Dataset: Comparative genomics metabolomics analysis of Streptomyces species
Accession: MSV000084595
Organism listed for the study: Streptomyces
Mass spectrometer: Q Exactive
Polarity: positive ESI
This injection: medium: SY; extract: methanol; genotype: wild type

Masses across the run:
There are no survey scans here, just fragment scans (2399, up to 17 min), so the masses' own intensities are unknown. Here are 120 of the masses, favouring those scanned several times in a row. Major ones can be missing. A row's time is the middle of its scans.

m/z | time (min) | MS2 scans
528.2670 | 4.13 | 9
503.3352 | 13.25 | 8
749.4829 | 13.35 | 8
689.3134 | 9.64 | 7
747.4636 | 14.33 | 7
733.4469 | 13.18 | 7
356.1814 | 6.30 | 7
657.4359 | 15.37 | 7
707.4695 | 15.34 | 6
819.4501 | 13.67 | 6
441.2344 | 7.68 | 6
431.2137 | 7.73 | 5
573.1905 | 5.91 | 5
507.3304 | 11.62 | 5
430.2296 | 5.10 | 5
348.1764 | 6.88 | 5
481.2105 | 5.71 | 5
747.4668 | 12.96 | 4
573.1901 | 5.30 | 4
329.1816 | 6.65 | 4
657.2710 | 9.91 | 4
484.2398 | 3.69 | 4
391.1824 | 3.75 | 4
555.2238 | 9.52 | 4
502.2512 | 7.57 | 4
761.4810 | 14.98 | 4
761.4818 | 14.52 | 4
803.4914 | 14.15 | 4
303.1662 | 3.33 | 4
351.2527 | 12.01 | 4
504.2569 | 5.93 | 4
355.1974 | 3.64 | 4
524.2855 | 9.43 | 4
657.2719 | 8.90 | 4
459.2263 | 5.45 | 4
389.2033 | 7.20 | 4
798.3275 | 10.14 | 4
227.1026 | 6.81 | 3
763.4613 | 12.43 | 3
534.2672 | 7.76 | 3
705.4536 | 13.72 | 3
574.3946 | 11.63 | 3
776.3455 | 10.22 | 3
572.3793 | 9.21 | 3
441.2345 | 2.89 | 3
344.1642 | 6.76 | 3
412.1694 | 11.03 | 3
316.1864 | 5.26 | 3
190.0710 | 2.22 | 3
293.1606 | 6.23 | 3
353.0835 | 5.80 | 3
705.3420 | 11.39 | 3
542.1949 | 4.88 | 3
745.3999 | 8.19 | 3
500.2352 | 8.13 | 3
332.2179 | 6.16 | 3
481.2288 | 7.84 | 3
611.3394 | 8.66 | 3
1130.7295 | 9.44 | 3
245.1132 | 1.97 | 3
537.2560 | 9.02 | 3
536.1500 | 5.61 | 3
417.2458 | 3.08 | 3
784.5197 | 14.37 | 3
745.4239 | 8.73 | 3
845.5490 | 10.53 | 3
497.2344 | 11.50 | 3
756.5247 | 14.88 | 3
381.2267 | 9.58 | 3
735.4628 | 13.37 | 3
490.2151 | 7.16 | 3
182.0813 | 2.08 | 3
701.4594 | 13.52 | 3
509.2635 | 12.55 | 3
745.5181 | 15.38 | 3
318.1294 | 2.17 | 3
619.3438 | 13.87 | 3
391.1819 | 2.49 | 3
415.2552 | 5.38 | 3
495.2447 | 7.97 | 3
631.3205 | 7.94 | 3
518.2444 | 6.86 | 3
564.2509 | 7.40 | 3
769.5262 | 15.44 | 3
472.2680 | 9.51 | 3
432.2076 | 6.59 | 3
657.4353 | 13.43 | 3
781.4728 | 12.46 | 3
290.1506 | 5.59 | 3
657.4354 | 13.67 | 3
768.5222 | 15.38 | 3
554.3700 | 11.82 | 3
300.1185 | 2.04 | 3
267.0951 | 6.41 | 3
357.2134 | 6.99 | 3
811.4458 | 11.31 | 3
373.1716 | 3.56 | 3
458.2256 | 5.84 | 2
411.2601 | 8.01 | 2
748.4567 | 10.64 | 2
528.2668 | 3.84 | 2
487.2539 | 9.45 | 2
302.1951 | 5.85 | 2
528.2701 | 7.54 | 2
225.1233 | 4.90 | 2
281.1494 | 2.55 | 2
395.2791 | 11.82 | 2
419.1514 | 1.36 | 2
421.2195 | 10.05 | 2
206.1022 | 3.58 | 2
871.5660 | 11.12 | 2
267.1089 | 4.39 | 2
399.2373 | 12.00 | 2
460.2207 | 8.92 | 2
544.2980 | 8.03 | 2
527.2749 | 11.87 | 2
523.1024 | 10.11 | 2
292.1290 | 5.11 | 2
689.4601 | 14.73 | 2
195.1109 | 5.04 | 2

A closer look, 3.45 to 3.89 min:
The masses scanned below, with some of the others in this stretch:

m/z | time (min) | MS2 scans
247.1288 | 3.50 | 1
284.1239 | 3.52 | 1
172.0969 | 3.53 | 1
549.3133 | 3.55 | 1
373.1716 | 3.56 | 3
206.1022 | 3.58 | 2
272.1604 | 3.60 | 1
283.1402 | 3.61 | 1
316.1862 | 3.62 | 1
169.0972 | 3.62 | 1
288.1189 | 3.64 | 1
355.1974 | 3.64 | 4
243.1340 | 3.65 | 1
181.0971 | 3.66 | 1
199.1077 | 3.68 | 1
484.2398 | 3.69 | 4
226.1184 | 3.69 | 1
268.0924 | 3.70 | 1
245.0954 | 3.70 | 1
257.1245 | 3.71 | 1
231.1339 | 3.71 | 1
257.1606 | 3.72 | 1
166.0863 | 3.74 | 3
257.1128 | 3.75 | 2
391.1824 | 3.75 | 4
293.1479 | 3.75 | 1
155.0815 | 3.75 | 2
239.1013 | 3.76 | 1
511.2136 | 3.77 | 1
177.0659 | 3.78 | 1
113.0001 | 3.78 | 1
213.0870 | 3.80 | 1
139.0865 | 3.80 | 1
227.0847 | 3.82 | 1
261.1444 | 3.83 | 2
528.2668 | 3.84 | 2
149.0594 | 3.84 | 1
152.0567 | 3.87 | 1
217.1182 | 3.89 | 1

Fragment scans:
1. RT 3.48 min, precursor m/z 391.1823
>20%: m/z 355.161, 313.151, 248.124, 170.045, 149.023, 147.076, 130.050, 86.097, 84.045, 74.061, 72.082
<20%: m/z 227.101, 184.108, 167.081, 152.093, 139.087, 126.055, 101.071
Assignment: Ion C15H27N4O8+, likely [M+H]+ of C15H26N4O8; structure open.
Peak assignments:
355.161 C15H23N4O6+ (loss of 2 H2O)
313.151 C13H21N4O5+ (loss of C2H6O3)
248.124 C9H18N3O5+
184.108 C8H14N3O2+
170.045 C7H8NO4+
167.081 C8H11N2O2+
149.023 C8H5O3+
147.076 C5H11N2O3+
139.087 C7H11N2O+
130.050 C5H8NO3+
126.055 C6H8NO2+
101.071 C4H9N2O+
86.097 C5H12N+
84.045 C4H6NO+
74.061 C3H8NO+
72.082 C4H10N+

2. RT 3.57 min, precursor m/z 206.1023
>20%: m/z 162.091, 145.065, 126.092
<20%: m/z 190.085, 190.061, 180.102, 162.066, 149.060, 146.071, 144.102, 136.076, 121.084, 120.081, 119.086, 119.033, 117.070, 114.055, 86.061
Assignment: Tentative composition C8H16NO5+. Some main peaks are unassigned, so the spectrum may be mixed.

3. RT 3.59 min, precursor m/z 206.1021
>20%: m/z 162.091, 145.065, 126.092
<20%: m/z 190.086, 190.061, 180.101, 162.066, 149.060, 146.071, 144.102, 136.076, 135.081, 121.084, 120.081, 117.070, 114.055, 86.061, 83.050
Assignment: Tentative composition C8H16NO5+. Some main peaks are unassigned, so the spectrum may be mixed.

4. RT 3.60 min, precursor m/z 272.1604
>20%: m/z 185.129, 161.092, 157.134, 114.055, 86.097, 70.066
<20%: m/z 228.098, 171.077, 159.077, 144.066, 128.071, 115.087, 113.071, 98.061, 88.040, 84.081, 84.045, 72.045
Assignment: Ion C12H22N3O4+, likely [M+H]+ of C12H21N3O4; structure open. Likely class: Carboxylic acids and derivatives.
Peak assignments:
228.098 C9H14N3O4+ (loss of C3H8)
185.129 C9H17N2O2+ (loss of C3H5NO2)
171.077 C7H11N2O3+
161.092 C6H13N2O3+
159.077 C6H11N2O3+
157.134 C8H17N2O+
144.066 C6H10NO3+
128.071 C6H10NO2+
115.087 C5H11N2O+
114.055 C5H8NO2+
113.071 C5H9N2O+
98.061 C5H8NO+
88.040 C3H6NO2+
86.097 C5H12N+
84.081 C5H10N+
84.045 C4H6NO+
72.045 C3H6NO+
70.066 C4H8N+

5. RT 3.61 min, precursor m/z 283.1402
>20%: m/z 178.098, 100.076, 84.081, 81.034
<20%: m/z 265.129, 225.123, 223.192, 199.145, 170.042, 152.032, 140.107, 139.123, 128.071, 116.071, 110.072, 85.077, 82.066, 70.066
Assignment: Tentative composition C12H19N4O4+.
Peak assignments:
265.129 C12H17N4O3+ (loss of H2O)
225.123 C11H17N2O3+ (loss of CH2N2O)
199.145 C10H19N2O2+ (loss of C2N2O2)
178.098 C9H12N3O+
140.107 C8H14NO+
139.123 C8H15N2+
128.071 C6H10NO2+
116.071 C5H10NO2+
110.072 C5H8N3+
100.076 C5H10NO+
85.077 C4H9N2+
84.081 C5H10N+
82.066 C5H8N+
81.034 C5H5O+
70.066 C4H8N+

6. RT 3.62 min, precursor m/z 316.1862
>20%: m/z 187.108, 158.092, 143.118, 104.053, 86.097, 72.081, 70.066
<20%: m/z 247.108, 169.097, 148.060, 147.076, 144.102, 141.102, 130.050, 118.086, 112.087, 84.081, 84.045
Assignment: Ion C14H26N3O5+, likely [M+H]+ of C14H25N3O5; structure open.
Peak assignments:
187.108 C8H15N2O3+
169.097 C8H13N2O2+
158.092 C6H12N3O2+
148.060 C5H10NO4+
147.076 C5H11N2O3+
144.102 C7H14NO2+
143.118 C7H15N2O+
141.102 C7H13N2O+
130.050 C5H8NO3+
118.086 C5H12NO2+
112.087 C5H10N3+
86.097 C5H12N+
84.081 C5H10N+
84.045 C4H6NO+
72.081 C4H10N+
70.066 C4H8N+

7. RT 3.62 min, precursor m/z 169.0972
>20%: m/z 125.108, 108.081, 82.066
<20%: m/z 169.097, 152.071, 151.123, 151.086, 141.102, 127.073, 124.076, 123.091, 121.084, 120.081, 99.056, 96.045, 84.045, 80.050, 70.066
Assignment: Ion formula C8H13N2O2+; adduct and structure open. This scan alone may not settle the call.
Peak assignments:
169.097 precursor
152.071 C8H10NO2+ (loss of NH3)
151.086 C8H11N2O+ (loss of H2O)
125.108 C7H13N2+ (loss of CO2)
108.081 C7H10N+ (loss of CH3NO2)
99.056 C4H7N2O+ (loss of C4H6O)
96.045 C5H6NO+ (loss of C3H7NO)
82.066 C5H8N+ (loss of C3H5NO2)
80.050 C5H6N+ (loss of C3H7NO2)
70.066 C4H8N+ (loss of C4H5NO2)

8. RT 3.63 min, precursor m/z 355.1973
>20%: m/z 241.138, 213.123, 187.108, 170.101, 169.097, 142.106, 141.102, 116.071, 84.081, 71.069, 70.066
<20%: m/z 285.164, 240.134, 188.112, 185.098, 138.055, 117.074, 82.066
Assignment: [M+H]+ of C16H26N4O5; a weak lead is Ala-Ala-Pro-Pro, CC(N)C(=O)NC(C)C(=O)N1CCCC1C(=O)N1CCCC1C(=O)O or something close to it. Likely class: Polypeptides.
Peak assignments:
240.134 C11H18N3O3+
213.123 C10H17N2O3+
187.108 C8H15N2O3+
169.097 C8H13N2O2+
141.102 C7H13N2O+
138.055 C7H8NO2+
116.071 C5H10NO2+
84.081 C5H10N+
82.066 C5H8N+
70.066 C4H8N+
Ranked candidates for C16H26N4O5 [M+H]+:
Ala-Ala-Pro-Pro, CC(N)C(=O)NC(C)C(=O)N1CCCC1C(=O)N1CCCC1C(=O)O, p=19%
CC(N)C(=O)N1CCCC1C(=O)NC(C)C(=O)N1CCCC1C(=O)O, p=9%
other, p=72%

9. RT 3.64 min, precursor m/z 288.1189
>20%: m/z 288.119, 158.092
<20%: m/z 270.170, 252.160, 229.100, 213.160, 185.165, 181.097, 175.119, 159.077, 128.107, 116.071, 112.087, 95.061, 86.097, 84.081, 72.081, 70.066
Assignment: Tentative composition C11H18N3O6+. The call may need more than this one scan.
Peak assignments:
288.119 precursor
158.092 C6H12N3O2+
128.107 C7H14NO+
112.087 C5H10N3+
86.097 C5H12N+
84.081 C5H10N+
72.081 C4H10N+
70.066 C4H8N+
Ranked candidates for C11H17N3O6 [M+H]+:
Asp-Gly-Pro, NC(CC(=O)O)C(=O)NCC(=O)N1CCCC1C(=O)O, p=12%
NC(CC(=O)NCC(=O)N1CCCC1C(=O)O)C(=O)O (in silico), p=7%
other, p=81%

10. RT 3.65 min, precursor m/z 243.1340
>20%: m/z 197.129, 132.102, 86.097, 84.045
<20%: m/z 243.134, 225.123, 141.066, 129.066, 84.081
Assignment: Ion C11H19N2O4+, likely [M+H]+ of C11H18N2O4; structure open. Likely class: Carboxylic acids and derivatives.
Peak assignments:
243.134 precursor
197.129 C10H17N2O2+ (loss of CH2O2)
141.066 C6H9N2O2+
132.102 C6H14NO2+
129.066 C5H9N2O2+
86.097 C5H12N+
84.081 C5H10N+
84.045 C4H6NO+
Ranked candidates for C11H18N2O4 [M+H]+:
3-(5-butan-2-yl-3,6-dioxopiperazin-2-yl)propanoic acid, CCC(C)C1NC(=O)C(CCC(=O)O)NC1=O, p=4%
PyroglutamylIsoleucine, CCC(C)C(NC(=O)C1CCC(=O)N1)C(=O)O, p=4%
Pyroglutamylleucine, CC(C)CC(NC(=O)C1CCC(=O)N1)C(=O)O, p=4%
other, p=88%

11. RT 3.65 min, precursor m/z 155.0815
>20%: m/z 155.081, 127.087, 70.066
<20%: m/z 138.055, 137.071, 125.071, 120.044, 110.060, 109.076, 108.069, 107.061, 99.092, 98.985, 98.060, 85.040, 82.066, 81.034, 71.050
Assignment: [M+H]+ of C7H10N2O2; probably Cyclo-prolylglycine, O=C1NCC(=O)N2CCCC12 or a near isomer.
Peak assignments:
155.081 precursor
137.071 C7H9N2O+ (loss of H2O)
127.087 C6H11N2O+ (loss of CO)
125.071 C6H9N2O+ (loss of CH2O)
120.044 C7H6NO+ (loss of H2O + NH3)
110.060 C6H8NO+ (loss of CH3NO)
109.076 C6H9N2+ (loss of CH2O2)
107.061 C6H7N2+ (loss of CH4O2)
99.092 C5H11N2+ (loss of C2O2)
98.060 C5H8NO+ (loss of C2H3NO)
85.040 C3H5N2O+ (loss of C4H6O)
82.066 C5H8N+ (loss of C2H3NO2)
70.066 C4H8N+ (loss of C3H3NO2)
Ranked candidates for C7H10N2O2 [M+H]+:
Cyclo-prolylglycine, O=C1NCC(=O)N2CCCC12, p=24%
3-propylidenepiperazine-2,5-dione, CCC=C1NC(=O)CNC1=O, p=4%
other, p=72%

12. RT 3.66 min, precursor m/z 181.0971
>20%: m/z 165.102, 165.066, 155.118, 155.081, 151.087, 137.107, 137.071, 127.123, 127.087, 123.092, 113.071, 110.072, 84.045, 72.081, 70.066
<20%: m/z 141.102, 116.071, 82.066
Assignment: Tentative composition C9H13N2O2+. Possibly formed in the source.
Peak assignments:
165.066 C8H9N2O2+ (loss of CH4)
155.081 C7H11N2O2+ (loss of C2H2)
151.087 C8H11N2O+ (loss of CH2O)
137.107 C8H13N2+ (loss of CO2)
137.071 C7H9N2O+ (loss of C2H4O)
127.087 C6H11N2O+ (loss of C3H2O)
123.092 C7H11N2+ (loss of C2H2O2)
116.071 C5H10NO2+ (loss of C4H3N)
113.071 C5H9N2O+ (loss of C4H4O)
84.045 C4H6NO+ (loss of C5H7NO)
82.066 C5H8N+ (loss of C4H5NO2)
72.081 C4H10N+
70.066 C4H8N+

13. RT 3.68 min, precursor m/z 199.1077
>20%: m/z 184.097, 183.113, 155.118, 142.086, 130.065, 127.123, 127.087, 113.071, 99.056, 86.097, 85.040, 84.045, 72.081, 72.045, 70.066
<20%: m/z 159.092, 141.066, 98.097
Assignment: Ion formula C9H15N2O3+; adduct and structure open.
Peak assignments:
155.118 C8H15N2O+ (loss of CO2)
142.086 C7H12NO2+ (loss of C2H3NO)
141.066 C6H9N2O2+ (loss of C3H6O)
127.123 C7H15N2+ (loss of C2O3)
127.087 C6H11N2O+ (loss of C3H4O2)
113.071 C5H9N2O+ (loss of C4H6O2)
99.056 C4H7N2O+
98.097 C6H12N+
86.097 C5H12N+
85.040 C3H5N2O+
84.045 C4H6NO+
72.081 C4H10N+
72.045 C3H6NO+
70.066 C4H8N+

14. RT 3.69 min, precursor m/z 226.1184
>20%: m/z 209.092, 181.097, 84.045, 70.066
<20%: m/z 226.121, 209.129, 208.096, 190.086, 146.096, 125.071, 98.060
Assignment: Ion C10H16N3O3+, likely [M+H]+ of C10H15N3O3; structure open. Likely class: Carboxylic acids and derivatives.
Peak assignments:
226.121 precursor
209.092 C10H13N2O3+ (loss of NH3)
181.097 C9H13N2O2+ (loss of CH3NO)
125.071 C6H9N2O+
98.060 C5H8NO+
84.045 C4H6NO+
70.066 C4H8N+
Ranked candidates for C10H15N3O3 [M+H]+:
NC(=O)CCC1NC(=O)C2CCCN2C1=O (in silico), p=20%
NC(=O)C1CCC(=O)N2CCCC2C(=O)N1, p=4%
NC(=O)C1CCCN1C(=O)C1CCC(=O)N1, p=3%
other, p=73%

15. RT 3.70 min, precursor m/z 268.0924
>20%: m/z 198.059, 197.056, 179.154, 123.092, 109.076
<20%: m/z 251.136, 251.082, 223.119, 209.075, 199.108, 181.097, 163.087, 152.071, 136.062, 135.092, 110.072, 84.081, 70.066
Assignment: By mass alone: 163.087 C9H11N2O+, 152.071 C8H10NO2+, 136.062 C5H6N5+, 135.092 C8H11N2+, 123.092 C7H11N2+, 110.072 C5H8N3+, 109.076 C6H9N2+, 84.081 C5H10N+.

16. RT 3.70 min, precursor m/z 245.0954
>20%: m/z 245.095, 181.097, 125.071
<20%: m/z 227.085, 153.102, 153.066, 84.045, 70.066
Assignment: Ion C10H17N2O3S+, likely [M+H]+ of C10H16N2O3S; structure open. Likely class: Carboxylic acids and derivatives.
Peak assignments:
245.095 precursor
227.085 C10H15N2O2S+ (loss of H2O)
181.097 C9H13N2O2+ (loss of CH4OS)
153.102 C8H13N2O+ (loss of C2H4O2S)
153.066 C7H9N2O2+ (loss of C3H8OS)
125.071 C6H9N2O+
70.066 C4H8N+
Ranked candidates for C10H16N2O3S [M+H]+:
Cyclo(L-Pro-OMet), C[S+]([O-])CCC1NC(=O)C2CCCN2C1=O, p=36%
other, p=64%

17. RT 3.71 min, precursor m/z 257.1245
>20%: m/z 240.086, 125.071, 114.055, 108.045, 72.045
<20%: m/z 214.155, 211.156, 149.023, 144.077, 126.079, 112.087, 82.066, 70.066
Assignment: Tentative composition C10H17N4O4+.
Peak assignments:
149.023 C8H5O3+
125.071 C6H9N2O+
114.055 C5H8NO2+
112.087 C5H10N3+
108.045 C6H6NO+
82.066 C5H8N+
72.045 C3H6NO+
70.066 C4H8N+

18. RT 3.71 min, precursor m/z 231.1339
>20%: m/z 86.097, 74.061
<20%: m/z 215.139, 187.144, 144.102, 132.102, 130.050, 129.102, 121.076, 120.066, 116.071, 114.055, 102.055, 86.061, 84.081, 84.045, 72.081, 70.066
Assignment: Ion formula C10H19N2O4+; adduct and structure open. Likely class: Carboxylic acids and derivatives.
Peak assignments:
187.144 C9H19N2O2+ (loss of CO2)
132.102 C6H14NO2+ (loss of C4H5NO2)
120.066 C4H10NO3+
116.071 C5H10NO2+
114.055 C5H8NO2+
86.097 C5H12N+
84.045 C4H6NO+
74.061 C3H8NO+
72.081 C4H10N+
70.066 C4H8N+

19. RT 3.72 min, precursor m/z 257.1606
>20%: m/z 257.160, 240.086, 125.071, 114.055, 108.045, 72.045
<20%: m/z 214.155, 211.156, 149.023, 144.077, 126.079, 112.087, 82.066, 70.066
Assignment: Ion C11H21N4O3+, likely [M+H]+ of C11H20N4O3; structure open.
Peak assignments:
257.160 precursor
214.155 C10H20N3O2+ (loss of HNCO)
125.071 C6H9N2O+
114.055 C5H8NO2+
112.087 C5H10N3+
108.045 C6H6NO+
82.066 C5H8N+
72.045 C3H6NO+
70.066 C4H8N+

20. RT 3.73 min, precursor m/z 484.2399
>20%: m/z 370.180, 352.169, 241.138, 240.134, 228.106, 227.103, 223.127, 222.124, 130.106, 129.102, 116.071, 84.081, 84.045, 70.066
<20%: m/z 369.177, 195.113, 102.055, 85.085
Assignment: Ion C21H34N5O8+, likely [M+H]+ of C21H33N5O8; structure open.
Peak assignments:
369.177 C16H25N4O6+
240.134 C11H18N3O3+
227.103 C10H15N2O4+
222.124 C11H16N3O2+
195.113 C10H15N2O2+
129.102 C6H13N2O+
116.071 C5H10NO2+
102.055 C4H8NO2+
84.081 C5H10N+
84.045 C4H6NO+
70.066 C4H8N+
Ranked candidates:
NCCCCC(NC(=O)C1CCC(=O)N1)C(=O)NC(CCC(=O)O)C(=O)N1CCCC1C(=O)O as [M+H]+ (in silico), p=10%
NCCCCC(NC(=O)C(N)CCC(=O)O)C(=O)NC(CCC(=O)O)C(=O)N1CCCC1C(=O)O as [M+H-H2O]+ (in silico), p=4%
other, p=86%

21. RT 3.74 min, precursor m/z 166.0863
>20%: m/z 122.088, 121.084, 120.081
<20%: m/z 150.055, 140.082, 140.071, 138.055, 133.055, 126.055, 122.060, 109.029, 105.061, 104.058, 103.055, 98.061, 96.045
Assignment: [M+H]+ of C9H11NO2, probably Phenylalanine, NC(Cc1ccccc1)C(=O)O. Some main peaks are unassigned, so the spectrum may be mixed.

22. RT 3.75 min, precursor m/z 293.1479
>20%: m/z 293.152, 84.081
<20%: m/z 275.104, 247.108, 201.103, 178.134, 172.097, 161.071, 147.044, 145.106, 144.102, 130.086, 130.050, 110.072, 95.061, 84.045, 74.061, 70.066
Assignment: Precursor loses C2H6O to 247.108. By mass alone: 144.102 C7H14NO2+, 130.086 C6H12NO2+, 130.050 C5H8NO3+, 110.072 C5H8N3+, 95.061 C5H7N2+, 84.081 C5H10N+, 84.045 C4H6NO+.

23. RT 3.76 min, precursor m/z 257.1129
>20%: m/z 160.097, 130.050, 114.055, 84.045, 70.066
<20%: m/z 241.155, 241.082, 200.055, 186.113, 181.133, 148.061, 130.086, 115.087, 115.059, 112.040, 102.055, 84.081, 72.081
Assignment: Ion C11H17N2O5+, likely [M+H]+ of C11H16N2O5; structure open. Likely class: Carboxylic acids and derivatives.
Peak assignments:
241.082 C10H13N2O5+ (loss of CH4)
200.055 C8H10NO5+ (loss of C3H7N)
186.113 C9H16NO3+ (loss of C2HNO2)
160.097 C7H14NO3+ (loss of C4H3NO2)
148.061 C5H10NO4+
130.086 C6H12NO2+
130.050 C5H8NO3+
115.087 C5H11N2O+
114.055 C5H8NO2+
112.040 C5H6NO2+
102.055 C4H8NO2+
84.081 C5H10N+
84.045 C4H6NO+
72.081 C4H10N+
70.066 C4H8N+

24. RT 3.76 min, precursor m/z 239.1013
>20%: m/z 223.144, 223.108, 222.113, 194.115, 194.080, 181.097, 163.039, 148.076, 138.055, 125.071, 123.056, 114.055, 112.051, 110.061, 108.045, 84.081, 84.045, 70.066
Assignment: Precursor loses CH3NO to 194.080. By mass alone: 148.076 C9H10NO+, 138.055 C7H8NO2+, 125.071 C6H9N2O+, 123.056 C6H7N2O+, 114.055 C5H8NO2+, 110.061 C6H8NO+, 108.045 C6H6NO+, 84.081 C5H10N+.

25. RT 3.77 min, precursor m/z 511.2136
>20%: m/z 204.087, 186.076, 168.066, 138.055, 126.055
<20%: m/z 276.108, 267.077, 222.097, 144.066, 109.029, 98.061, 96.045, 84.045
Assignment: Ion formula C20H35N2O13+; adduct and structure open. Likely class: Organooxygen compounds.
Peak assignments:
276.108 C11H18NO7+
267.077 C15H11N2O3+
204.087 C8H14NO5+
186.076 C8H12NO4+
168.066 C8H10NO3+
144.066 C6H10NO3+
138.055 C7H8NO2+
126.055 C6H8NO2+
98.061 C5H8NO+
96.045 C5H6NO+
84.045 C4H6NO+

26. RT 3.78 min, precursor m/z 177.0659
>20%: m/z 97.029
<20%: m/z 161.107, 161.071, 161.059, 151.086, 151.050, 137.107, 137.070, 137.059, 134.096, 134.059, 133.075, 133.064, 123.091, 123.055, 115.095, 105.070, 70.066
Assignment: Tentative composition C9H9N2O2+.
Peak assignments:
151.050 C7H7N2O2+ (loss of C2H2)
137.059 C8H9O2+ (loss of CN2)
133.075 C8H9N2+ (loss of CO2)
123.055 C6H7N2O+ (loss of C3H2O)
105.070 C8H9+ (loss of CN2O2)
97.029 C5H5O2+ (loss of C4H4N2)

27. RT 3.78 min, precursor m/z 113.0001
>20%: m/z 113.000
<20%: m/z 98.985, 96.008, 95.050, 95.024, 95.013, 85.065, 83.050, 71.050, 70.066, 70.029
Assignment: Unassigned.

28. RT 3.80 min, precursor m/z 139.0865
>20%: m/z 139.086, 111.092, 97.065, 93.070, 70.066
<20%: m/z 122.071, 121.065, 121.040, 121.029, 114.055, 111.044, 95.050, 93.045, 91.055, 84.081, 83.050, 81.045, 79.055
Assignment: Ion formula C7H11N2O+; adduct and structure open.
Peak assignments:
139.086 precursor
111.092 C6H11N2+ (loss of CO)
97.065 C6H9O+ (loss of CH2N2)
95.050 C6H7O+ (loss of CH4N2)
93.045 C5H5N2+ (loss of C2H6O)
84.081 C5H10N+ (loss of C2HNO)
81.045 C4H5N2+ (loss of C3H6O)
79.055 C6H7+ (loss of CH4N2O)
70.066 C4H8N+ (loss of C3H3NO)

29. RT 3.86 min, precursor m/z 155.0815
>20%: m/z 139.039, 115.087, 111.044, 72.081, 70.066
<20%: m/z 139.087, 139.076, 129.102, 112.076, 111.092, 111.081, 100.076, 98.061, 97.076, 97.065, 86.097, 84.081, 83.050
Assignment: Tentative composition C7H11N2O2+.
Peak assignments:
112.076 C6H10NO+ (loss of HNCO)
111.044 C6H7O2+ (loss of CH4N2)
100.076 C5H10NO+ (loss of C2HNO)
98.061 C5H8NO+ (loss of C2H3NO)
97.076 C5H9N2+ (loss of C2H2O2)
97.065 C6H9O+ (loss of CH2N2O)
84.081 C5H10N+ (loss of C2HNO2)
83.050 C5H7O+ (loss of C2H4N2O)
72.081 C4H10N+ (loss of C3HNO2)
70.066 C4H8N+ (loss of C3H3NO2)

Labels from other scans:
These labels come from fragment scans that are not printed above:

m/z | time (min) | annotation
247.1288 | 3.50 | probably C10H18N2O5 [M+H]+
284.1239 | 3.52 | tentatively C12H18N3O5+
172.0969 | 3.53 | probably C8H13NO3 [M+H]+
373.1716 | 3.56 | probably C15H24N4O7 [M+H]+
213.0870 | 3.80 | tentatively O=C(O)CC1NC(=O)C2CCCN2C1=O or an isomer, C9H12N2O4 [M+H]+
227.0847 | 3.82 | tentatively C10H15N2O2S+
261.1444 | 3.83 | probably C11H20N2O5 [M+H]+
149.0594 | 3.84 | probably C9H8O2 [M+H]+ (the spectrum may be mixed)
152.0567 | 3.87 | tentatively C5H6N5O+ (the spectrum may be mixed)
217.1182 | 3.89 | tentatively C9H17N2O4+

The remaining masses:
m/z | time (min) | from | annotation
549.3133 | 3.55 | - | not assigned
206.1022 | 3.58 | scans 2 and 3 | tentatively C8H16NO5+ (the spectrum may be mixed)
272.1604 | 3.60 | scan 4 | probably C12H21N3O4 [M+H]+
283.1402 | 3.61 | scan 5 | tentatively C12H19N4O4+
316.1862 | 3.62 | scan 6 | probably C14H25N3O5 [M+H]+
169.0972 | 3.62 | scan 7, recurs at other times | probably C8H13N2O2+ (perhaps background, or a peak's tail)
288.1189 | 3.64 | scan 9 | tentatively C11H18N3O6+
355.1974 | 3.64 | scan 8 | tentatively Ala-Ala-Pro-Pro or an isomer, C16H26N4O5 [M+H]+
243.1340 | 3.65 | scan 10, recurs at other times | probably C11H18N2O4 [M+H]+ (perhaps background, or a peak's tail)
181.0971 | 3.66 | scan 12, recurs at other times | tentatively C9H13N2O2+ (perhaps background, or a peak's tail)
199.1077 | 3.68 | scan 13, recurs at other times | C9H15N2O3+ (perhaps background, or a peak's tail)
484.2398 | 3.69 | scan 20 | probably C21H33N5O8 [M+H]+
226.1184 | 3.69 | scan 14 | probably C10H15N3O3 [M+H]+
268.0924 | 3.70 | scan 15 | not assigned
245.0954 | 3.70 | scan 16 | probably C10H16N2O3S [M+H]+
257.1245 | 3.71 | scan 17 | tentatively C10H17N4O4+
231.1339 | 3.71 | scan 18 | C10H19N2O4+
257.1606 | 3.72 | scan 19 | probably C11H20N4O3 [M+H]+
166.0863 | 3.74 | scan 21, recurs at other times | likely Phenylalanine, C9H11NO2 [M+H]+ (the spectrum may be mixed) (perhaps background, or a peak's tail)
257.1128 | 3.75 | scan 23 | probably C11H16N2O5 [M+H]+
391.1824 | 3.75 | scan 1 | probably C15H26N4O8 [M+H]+
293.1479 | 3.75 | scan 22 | not assigned
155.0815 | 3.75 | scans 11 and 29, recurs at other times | likely Cyclo-prolylglycine or an isomer, C7H10N2O2 [M+H]+ (perhaps background, or a peak's tail)
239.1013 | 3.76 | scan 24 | not assigned
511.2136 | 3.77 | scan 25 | C20H35N2O13+
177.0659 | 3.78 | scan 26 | tentatively C9H9N2O2+
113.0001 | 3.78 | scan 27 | not assigned
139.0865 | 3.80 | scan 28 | C7H11N2O+
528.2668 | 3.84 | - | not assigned